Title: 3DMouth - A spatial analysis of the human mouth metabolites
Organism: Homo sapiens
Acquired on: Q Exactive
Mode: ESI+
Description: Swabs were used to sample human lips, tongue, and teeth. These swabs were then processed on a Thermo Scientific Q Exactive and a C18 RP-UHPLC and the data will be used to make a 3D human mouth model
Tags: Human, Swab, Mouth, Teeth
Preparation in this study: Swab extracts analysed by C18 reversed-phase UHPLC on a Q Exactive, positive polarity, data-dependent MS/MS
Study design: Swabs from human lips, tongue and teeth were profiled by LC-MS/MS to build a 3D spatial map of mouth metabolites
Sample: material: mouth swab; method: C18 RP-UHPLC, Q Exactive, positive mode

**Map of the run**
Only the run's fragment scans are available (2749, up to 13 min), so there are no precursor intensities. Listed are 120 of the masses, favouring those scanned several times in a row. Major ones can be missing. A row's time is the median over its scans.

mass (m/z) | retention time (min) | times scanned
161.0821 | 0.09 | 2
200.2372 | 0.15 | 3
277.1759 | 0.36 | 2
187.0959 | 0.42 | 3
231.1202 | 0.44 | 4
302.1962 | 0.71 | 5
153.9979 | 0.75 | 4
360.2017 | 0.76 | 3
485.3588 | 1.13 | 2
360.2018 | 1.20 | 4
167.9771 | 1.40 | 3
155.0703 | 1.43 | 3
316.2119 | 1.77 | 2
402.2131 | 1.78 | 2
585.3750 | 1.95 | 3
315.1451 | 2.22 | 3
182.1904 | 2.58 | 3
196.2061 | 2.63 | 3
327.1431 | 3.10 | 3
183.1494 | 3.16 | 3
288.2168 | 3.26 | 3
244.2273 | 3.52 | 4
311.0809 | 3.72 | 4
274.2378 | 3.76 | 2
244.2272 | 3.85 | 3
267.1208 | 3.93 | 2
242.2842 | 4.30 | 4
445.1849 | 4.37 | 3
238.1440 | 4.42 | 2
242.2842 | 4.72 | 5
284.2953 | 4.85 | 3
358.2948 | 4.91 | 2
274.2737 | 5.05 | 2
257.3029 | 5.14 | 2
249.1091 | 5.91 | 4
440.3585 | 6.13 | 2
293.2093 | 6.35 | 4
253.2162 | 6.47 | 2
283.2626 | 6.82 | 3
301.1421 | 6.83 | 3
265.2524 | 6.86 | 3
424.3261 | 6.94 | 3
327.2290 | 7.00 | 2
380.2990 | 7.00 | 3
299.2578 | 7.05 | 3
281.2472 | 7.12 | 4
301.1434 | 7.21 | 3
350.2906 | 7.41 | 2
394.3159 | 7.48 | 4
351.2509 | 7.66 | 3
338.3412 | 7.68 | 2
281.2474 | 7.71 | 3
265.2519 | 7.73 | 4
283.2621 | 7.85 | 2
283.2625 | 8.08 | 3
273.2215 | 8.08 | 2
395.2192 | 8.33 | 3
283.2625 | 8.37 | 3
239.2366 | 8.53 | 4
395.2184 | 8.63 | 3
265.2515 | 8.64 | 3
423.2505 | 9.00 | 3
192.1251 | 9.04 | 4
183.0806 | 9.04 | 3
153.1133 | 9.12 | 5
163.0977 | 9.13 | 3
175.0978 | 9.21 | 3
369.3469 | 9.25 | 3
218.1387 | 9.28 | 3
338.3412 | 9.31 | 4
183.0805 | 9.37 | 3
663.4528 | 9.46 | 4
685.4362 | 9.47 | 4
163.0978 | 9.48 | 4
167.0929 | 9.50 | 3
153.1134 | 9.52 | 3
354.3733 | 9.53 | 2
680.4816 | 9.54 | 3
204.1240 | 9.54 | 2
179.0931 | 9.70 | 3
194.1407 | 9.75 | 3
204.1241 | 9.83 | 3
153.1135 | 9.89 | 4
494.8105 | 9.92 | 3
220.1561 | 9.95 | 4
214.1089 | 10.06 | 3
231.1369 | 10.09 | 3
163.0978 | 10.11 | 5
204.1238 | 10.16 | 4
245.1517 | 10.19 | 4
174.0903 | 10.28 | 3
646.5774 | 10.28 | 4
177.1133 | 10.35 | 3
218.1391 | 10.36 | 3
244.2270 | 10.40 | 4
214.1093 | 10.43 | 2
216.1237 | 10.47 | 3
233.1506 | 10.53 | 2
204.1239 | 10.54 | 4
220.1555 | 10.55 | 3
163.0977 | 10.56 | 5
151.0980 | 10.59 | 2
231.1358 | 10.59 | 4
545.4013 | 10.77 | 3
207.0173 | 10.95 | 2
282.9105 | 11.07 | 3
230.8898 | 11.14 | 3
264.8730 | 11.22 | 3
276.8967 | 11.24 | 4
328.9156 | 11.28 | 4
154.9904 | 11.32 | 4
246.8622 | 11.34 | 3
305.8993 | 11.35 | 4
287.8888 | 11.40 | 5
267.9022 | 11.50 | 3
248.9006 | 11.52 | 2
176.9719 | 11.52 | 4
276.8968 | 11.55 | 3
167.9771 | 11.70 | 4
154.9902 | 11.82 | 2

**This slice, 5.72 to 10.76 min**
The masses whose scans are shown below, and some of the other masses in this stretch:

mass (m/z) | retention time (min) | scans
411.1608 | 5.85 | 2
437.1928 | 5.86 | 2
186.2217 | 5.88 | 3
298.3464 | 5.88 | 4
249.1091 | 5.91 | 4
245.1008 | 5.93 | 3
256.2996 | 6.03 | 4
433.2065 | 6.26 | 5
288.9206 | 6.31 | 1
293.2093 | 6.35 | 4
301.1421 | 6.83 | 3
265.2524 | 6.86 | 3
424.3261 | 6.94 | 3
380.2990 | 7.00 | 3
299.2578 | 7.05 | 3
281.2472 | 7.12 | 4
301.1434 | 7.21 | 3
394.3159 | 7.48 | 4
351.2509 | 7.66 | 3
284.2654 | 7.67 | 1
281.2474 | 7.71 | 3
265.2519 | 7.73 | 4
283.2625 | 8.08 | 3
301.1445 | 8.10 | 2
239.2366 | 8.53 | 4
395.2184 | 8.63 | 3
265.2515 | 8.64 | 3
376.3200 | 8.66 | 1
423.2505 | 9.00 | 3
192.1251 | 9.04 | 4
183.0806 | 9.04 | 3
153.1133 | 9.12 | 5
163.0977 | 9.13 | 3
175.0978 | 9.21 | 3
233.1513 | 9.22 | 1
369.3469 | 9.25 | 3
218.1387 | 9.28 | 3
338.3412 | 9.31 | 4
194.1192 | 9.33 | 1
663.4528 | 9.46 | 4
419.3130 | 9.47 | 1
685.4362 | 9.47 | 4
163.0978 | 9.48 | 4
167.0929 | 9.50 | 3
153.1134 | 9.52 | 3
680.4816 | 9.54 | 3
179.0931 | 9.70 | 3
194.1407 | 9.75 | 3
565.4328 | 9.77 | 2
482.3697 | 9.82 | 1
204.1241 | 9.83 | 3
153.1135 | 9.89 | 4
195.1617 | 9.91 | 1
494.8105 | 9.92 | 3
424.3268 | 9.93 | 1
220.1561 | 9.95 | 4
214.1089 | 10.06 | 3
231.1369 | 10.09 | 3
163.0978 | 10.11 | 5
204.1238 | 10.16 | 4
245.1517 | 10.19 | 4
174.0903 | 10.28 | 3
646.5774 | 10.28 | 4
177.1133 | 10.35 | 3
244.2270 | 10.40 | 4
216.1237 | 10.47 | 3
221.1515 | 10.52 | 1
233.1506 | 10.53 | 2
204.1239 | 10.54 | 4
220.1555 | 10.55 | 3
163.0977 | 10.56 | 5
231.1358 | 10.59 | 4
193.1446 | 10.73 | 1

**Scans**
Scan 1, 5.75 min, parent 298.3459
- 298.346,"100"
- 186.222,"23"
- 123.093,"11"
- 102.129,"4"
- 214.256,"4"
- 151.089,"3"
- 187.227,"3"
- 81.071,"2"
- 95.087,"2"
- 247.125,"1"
Composition C20H44N+; not identified further. This scan alone may not settle the call.
Peaks:
  102.129 C6H16N+
  186.222 C12H28N+
  298.346 precursor

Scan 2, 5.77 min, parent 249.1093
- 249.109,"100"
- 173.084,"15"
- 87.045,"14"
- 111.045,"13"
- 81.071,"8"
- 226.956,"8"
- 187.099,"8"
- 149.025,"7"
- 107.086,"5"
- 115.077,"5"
Best ion formula, uncertain: C12H18NaO4+. This scan alone may not settle the call.
Peaks:
  81.071 C6H9+
  87.045 C4H7O2+
  107.086 C8H11+
  111.045 C6H7O2+
  115.077 C6H11O2+
  187.099 C9H15O4+ (C3H3Na lost)
  249.109 precursor

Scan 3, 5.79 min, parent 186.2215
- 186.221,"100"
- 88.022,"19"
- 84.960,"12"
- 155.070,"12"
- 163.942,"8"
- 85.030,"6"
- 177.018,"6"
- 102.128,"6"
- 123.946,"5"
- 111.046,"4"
Best ion formula, uncertain: C12H28N+. This spectrum alone may not be enough to confirm it.

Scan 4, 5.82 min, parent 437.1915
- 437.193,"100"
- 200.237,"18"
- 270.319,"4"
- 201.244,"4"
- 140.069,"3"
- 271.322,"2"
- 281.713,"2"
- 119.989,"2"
Best ion formula, uncertain: C24H30NaO6+. This scan alone may not settle the call.

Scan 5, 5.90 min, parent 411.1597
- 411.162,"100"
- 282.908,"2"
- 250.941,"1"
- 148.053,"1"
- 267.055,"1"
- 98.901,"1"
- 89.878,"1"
Best ion formula, uncertain: C18H28NaO9+. Another ion of the same compound would help confirm this.

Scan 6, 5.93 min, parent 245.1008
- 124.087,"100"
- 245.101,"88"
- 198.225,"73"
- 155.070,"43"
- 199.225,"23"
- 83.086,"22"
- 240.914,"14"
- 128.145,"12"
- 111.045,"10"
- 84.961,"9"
Small ions: 83.086 C6H11+.

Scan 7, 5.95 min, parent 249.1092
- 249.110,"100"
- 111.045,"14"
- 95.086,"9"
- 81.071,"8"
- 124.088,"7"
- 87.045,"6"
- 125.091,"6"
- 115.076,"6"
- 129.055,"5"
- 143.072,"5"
Best ion formula, uncertain: C12H18NaO4+. This scan alone may not settle the call.
Peaks:
  81.071 C6H9+
  87.045 C4H7O2+
  95.086 C7H11+
  111.045 C6H7O2+
  115.076 C6H11O2+
  129.055 C6H9O3+
  143.072 C7H11O3+
  249.110 precursor

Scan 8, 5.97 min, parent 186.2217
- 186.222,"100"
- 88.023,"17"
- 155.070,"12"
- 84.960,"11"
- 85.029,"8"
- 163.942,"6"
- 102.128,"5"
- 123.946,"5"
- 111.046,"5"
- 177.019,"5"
Best ion formula, uncertain: C12H28N+. This spectrum alone may not be enough to confirm it.

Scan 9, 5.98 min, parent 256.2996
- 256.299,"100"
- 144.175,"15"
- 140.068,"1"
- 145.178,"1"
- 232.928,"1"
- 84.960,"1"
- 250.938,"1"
Composition C17H38N+; not identified further. This scan alone may not settle the call.
Peaks:
  144.175 C9H22N+
  256.299 precursor

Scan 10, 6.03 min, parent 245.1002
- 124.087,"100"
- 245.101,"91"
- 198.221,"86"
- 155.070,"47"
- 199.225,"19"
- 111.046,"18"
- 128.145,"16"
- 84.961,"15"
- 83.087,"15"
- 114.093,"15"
Small ions: 83.087 C6H11+.

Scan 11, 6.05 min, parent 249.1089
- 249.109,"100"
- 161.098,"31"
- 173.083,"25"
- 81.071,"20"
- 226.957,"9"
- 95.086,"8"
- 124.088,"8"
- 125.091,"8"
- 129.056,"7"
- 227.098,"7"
Best ion formula, uncertain: C12H18NaO4+. This scan alone may not settle the call.
Peaks:
  81.071 C6H9+
  95.086 C7H11+
  129.056 C6H9O3+
  161.098 C11H13O+
  173.083 C8H13O4+ (C4H5Na lost)
  249.109 precursor

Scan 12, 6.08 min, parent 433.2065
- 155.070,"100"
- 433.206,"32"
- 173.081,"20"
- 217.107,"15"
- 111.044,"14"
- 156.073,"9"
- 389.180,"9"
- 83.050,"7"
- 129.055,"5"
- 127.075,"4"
[M+H]+ of C20H32O10; best candidate, uncertain: 1,4,7,14,17,20-hexaoxacyclohexacosane-8,13,21,26-tetrone, O=C1CCCCC(=O)OCCOCCOC(=O)CCCCC(=O)OCCOCCO1.
Peaks:
  83.050 C5H7O+
  111.044 C6H7O2+
  127.075 C7H11O2+
  129.055 C6H9O3+
  155.070 C8H11O3+
  173.081 C8H13O4+
  217.107 C10H17O5+
  389.180 C18H29O9+ (C2H4O lost)
  433.206 precursor
Chance of each structure for C20H32O10 [M+H]+:
  67% 1,4,7,14,17,20-hexaoxacyclohexacosane-8,13,21,26-tetrone, O=C1CCCCC(=O)OCCOCCOC(=O)CCCCC(=O)OCCOCCO1
  33% none of these

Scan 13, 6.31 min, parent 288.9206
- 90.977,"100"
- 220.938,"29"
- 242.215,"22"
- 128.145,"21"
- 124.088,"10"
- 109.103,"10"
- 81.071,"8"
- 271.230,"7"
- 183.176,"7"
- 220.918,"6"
Small ions: 81.071 C6H9+.

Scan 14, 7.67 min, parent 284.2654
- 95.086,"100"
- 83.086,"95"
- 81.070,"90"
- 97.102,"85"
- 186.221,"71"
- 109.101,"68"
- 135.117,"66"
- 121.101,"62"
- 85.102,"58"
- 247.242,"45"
Composition C18H35O2+; not identified further. What was isolated is the M+1 isotope of that ion.

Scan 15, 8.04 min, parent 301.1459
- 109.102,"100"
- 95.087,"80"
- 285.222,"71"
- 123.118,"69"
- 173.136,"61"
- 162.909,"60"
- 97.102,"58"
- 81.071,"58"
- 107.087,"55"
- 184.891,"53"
Best ion formula, uncertain: C18H21O4+. This scan alone may not settle the call.
Peaks:
  81.071 C6H9+
  95.087 C7H11+
  97.102 C7H13+
  107.087 C8H11+
  109.102 C8H13+
  123.118 C9H15+

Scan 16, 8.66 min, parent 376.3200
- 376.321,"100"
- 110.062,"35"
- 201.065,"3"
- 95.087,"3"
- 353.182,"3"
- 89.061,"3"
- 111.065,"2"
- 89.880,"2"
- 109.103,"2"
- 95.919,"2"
Ion C24H42NO2+, likely [M+H]+ of C24H41NO2; structure open.
Peaks:
  95.087 C7H11+
  109.103 C8H13+
  110.062 C6H8NO+
  376.321 precursor
Chance of each structure for C24H41NO2 [M+H]+:
  17% N-(4-Hydroxyphenyl)stearamide, CCCCCCCCCCCCCCCCCC(=O)Nc1ccc(O)cc1
  9% N-(2-hydroxyphenyl)octadecanamide, CCCCCCCCCCCCCCCCCC(=O)Nc1ccccc1O
  74% none of these

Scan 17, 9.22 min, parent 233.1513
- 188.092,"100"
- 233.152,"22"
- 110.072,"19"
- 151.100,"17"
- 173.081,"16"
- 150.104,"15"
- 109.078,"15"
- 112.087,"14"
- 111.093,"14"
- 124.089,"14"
Composition C11H17N6+; not identified further. Another ion of the same compound would help confirm this.
Peaks:
  109.078 C6H9N2+
  110.072 C5H8N3+
  111.093 C6H11N2+
  112.087 C5H10N3+
  124.089 C6H10N3+
  150.104 C8H12N3+ (C3H5N3 lost)
  151.100 C7H11N4+ (C4H6N2 lost)
  173.081 C9H9N4+ (C2H8N2 lost)
  188.092 C9H10N5+ (C2H7N lost)
  233.152 precursor

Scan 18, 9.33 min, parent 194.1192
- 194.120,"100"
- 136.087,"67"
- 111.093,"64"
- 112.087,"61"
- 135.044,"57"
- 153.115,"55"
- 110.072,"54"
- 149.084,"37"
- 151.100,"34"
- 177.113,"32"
Best ion formula, uncertain: C11H16NO2+.
Peaks:
  135.044 C8H7O2+ (C3H9N lost)
  194.120 precursor

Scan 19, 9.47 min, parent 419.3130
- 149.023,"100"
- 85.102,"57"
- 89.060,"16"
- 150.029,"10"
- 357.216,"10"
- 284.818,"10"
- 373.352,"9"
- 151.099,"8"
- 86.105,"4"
Ion C26H43O4+, likely [M+H]+ of C26H42O4; structure open.
Peaks:
  85.102 C6H13+
  149.023 C8H5O3+
Chance of each structure for C26H42O4 [M+H]+:
  36% Diisononyl phthalate, CC(C)CCCCCCOC(=O)c1ccccc1C(=O)OCCCCCCC(C)C
  64% none of these

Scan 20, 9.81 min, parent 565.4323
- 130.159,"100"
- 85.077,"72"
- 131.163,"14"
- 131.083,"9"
Small ions: 130.159 C8H20N+, 85.077 C4H9N2+.

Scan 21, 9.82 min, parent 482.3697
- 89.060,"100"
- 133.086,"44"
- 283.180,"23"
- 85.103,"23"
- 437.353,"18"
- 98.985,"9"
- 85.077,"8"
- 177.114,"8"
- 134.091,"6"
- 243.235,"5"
Ion C24H52NO8+, likely [M+NH4]+ of C24H48O8; structure open.
Peaks:
  85.103 C6H13+
  89.060 C4H9O2+
  133.086 C6H13O3+
  177.114 C8H17O4+
  243.235 C15H31O2+
  437.353 C23H49O7+ (CH3NO lost)

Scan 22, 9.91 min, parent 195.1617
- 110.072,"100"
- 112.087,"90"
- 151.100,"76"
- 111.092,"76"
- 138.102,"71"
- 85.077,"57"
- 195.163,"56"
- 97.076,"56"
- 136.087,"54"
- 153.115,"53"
Best ion formula, uncertain: C10H19N4+.
Peaks:
  85.077 C4H9N2+
  97.076 C5H9N2+ (C5H10N2 lost)
  110.072 C5H8N3+ (C5H11N lost)
  111.092 C6H11N2+ (C4H8N2 lost)
  112.087 C5H10N3+ (C5H9N lost)
  136.087 C7H10N3+ (C3H9N lost)
  138.102 C7H12N3+ (C3H7N lost)
  151.100 C7H11N4+ (C3H8 lost)
  153.115 C7H13N4+ (C3H6 lost)
  195.163 precursor

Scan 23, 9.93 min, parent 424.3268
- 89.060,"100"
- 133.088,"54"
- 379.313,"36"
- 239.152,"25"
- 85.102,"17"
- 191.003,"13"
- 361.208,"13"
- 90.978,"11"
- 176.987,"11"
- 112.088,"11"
Small ions: 89.060 C4H9O2+, 85.102 C6H13+. Commonly read as 89.060 (polyethylene glycol unit), though other structures fit.

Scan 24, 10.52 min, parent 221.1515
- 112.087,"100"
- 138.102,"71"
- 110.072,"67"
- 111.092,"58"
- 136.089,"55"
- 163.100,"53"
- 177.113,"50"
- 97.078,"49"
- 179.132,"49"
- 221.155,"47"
Ion C10H17N6+, likely [M+H]+ of C10H16N6; structure open. This scan alone may not settle the call.
Peaks:
  97.078 C5H9N2+
  110.072 C5H8N3+
  111.092 C6H11N2+
  112.087 C5H10N3+
  136.089 C7H10N3+ (C3H7N3 lost)
  138.102 C7H12N3+ (C3H5N3 lost)
  163.100 C8H11N4+ (C2H6N2 lost)
  179.132 C9H15N4+ (CH2N2 lost)

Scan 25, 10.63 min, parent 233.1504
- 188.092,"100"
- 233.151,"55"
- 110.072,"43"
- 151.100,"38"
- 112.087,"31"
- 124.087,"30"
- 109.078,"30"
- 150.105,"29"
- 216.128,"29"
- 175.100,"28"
Composition C11H17N6+; not identified further. Another ion of the same compound would help confirm this.
Peaks:
  109.078 C6H9N2+
  110.072 C5H8N3+
  112.087 C5H10N3+
  124.087 C6H10N3+
  150.105 C8H12N3+ (C3H5N3 lost)
  151.100 C7H11N4+ (C4H6N2 lost)
  188.092 C9H10N5+ (C2H7N lost)
  233.151 precursor

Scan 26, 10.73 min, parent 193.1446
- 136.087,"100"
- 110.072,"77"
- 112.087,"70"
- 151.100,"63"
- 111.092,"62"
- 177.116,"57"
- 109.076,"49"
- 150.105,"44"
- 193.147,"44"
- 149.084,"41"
Best ion formula, uncertain: C10H17N4+.
Peaks:
  109.076 C6H9N2+ (C4H8N2 lost)
  110.072 C5H8N3+ (C5H9N lost)
  111.092 C6H11N2+ (C4H6N2 lost)
  112.087 C5H10N3+ (C5H7N lost)
  136.087 C7H10N3+ (C3H7N lost)
  149.084 C7H9N4+ (C3H8 lost)
  150.105 C8H12N3+ (C2H5N lost)
  151.100 C7H11N4+ (C3H6 lost)
  177.116 C9H13N4+ (CH4 lost)
  193.147 precursor

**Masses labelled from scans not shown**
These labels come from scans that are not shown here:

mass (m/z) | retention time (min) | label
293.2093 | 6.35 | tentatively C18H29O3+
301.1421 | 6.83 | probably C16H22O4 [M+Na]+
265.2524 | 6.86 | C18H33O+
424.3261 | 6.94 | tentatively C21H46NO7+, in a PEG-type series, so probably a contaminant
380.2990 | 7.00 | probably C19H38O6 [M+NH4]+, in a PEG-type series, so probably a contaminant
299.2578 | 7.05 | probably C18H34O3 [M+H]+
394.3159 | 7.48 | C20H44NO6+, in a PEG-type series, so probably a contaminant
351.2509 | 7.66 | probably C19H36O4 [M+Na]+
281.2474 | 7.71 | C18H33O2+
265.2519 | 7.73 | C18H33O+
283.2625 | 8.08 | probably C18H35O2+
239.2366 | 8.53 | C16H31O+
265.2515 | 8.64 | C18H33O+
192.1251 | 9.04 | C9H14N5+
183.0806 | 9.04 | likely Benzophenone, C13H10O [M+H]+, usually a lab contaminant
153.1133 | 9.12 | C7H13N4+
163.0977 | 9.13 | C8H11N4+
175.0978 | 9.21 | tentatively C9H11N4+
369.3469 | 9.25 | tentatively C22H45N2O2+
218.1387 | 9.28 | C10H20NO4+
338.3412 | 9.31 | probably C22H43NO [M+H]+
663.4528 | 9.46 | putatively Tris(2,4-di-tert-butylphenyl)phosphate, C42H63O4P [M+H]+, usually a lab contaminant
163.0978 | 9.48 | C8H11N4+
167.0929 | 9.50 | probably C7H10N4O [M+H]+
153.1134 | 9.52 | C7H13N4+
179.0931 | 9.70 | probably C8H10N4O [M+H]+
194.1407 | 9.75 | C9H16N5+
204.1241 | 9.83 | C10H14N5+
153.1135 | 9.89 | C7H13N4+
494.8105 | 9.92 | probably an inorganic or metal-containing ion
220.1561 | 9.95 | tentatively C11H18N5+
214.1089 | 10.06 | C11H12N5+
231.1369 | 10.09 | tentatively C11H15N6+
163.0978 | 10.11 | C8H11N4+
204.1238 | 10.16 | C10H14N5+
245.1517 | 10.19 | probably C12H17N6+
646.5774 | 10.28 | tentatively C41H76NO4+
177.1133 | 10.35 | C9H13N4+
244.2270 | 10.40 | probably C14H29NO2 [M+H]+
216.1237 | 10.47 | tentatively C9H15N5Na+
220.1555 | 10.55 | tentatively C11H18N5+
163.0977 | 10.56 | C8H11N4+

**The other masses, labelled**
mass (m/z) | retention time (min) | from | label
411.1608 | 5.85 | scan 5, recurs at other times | tentatively C18H28NaO9+ (perhaps background, or a peak's tail)
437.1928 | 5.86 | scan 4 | tentatively C24H30NaO6+
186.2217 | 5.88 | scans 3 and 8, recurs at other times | tentatively C12H28N+ (perhaps background, or a peak's tail)
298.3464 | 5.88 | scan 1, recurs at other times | probably C20H44N+ (perhaps background, or a peak's tail)
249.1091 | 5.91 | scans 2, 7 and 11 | tentatively C12H18NaO4+
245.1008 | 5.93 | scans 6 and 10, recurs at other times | unknown (perhaps background, or a peak's tail)
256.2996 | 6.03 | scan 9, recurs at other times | probably C17H38N+ (perhaps background, or a peak's tail)
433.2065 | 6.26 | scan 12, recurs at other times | tentatively 1,4,7,14,17,20-hexaoxacyclohexacosane-8,13,21,26-tetrone, C20H32O10 [M+H]+, usually a lab contaminant (perhaps background, or a peak's tail)
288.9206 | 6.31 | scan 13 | unknown
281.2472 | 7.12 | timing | probably [M+H-H2O]+ of the molecule that gives 299.2578 (C18H34O3)
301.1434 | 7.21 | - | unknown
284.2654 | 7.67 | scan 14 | perhaps an isotope peak of C18H35O2+
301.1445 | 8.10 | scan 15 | tentatively C18H21O4+
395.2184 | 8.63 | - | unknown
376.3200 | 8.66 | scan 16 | probably C24H41NO2 [M+H]+
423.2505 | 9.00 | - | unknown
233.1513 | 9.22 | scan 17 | probably C11H17N6+
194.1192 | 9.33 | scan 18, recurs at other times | tentatively C11H16NO2+ (perhaps background, or a peak's tail)
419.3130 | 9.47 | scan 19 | probably C26H42O4 [M+H]+
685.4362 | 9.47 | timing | probably [M+Na]+ of the molecule that gives 663.4528 (putatively Tris(2,4-di-tert-butylphenyl)phosphate), usually a lab contaminant
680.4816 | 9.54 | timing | probably [M+NH4]+ of the molecule that gives 663.4528 (putatively Tris(2,4-di-tert-butylphenyl)phosphate), usually a lab contaminant
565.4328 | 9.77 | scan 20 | unknown
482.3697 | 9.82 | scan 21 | probably C24H48O8 [M+NH4]+
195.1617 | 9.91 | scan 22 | tentatively C10H19N4+
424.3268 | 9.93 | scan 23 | unknown
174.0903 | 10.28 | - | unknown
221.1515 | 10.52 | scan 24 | probably C10H16N6 [M+H]+
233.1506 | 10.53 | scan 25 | probably C11H17N6+
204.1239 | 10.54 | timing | probably [M+H-NH3]+ of the molecule that gives 221.1515 (C10H16N6)
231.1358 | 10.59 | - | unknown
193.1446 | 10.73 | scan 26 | tentatively C10H17N4+

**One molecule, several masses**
- At 7.05 min, 2 masses probably come from one molecule, C18H34O3: 299.2578 [M+H]+ and 281.2472 [M+H-H2O]+.
- At 9.46 min, 3 masses probably come from one molecule, putatively Tris(2,4-di-tert-butylphenyl)phosphate (C42H63O4P), usually a lab contaminant: 663.4528 [M+H]+, 685.4362 [M+Na]+ and 680.4816 [M+NH4]+.
- At 10.52 min, 2 masses probably come from one molecule, C10H16N6: 221.1515 [M+H]+ and 204.1239 [M+H-NH3]+.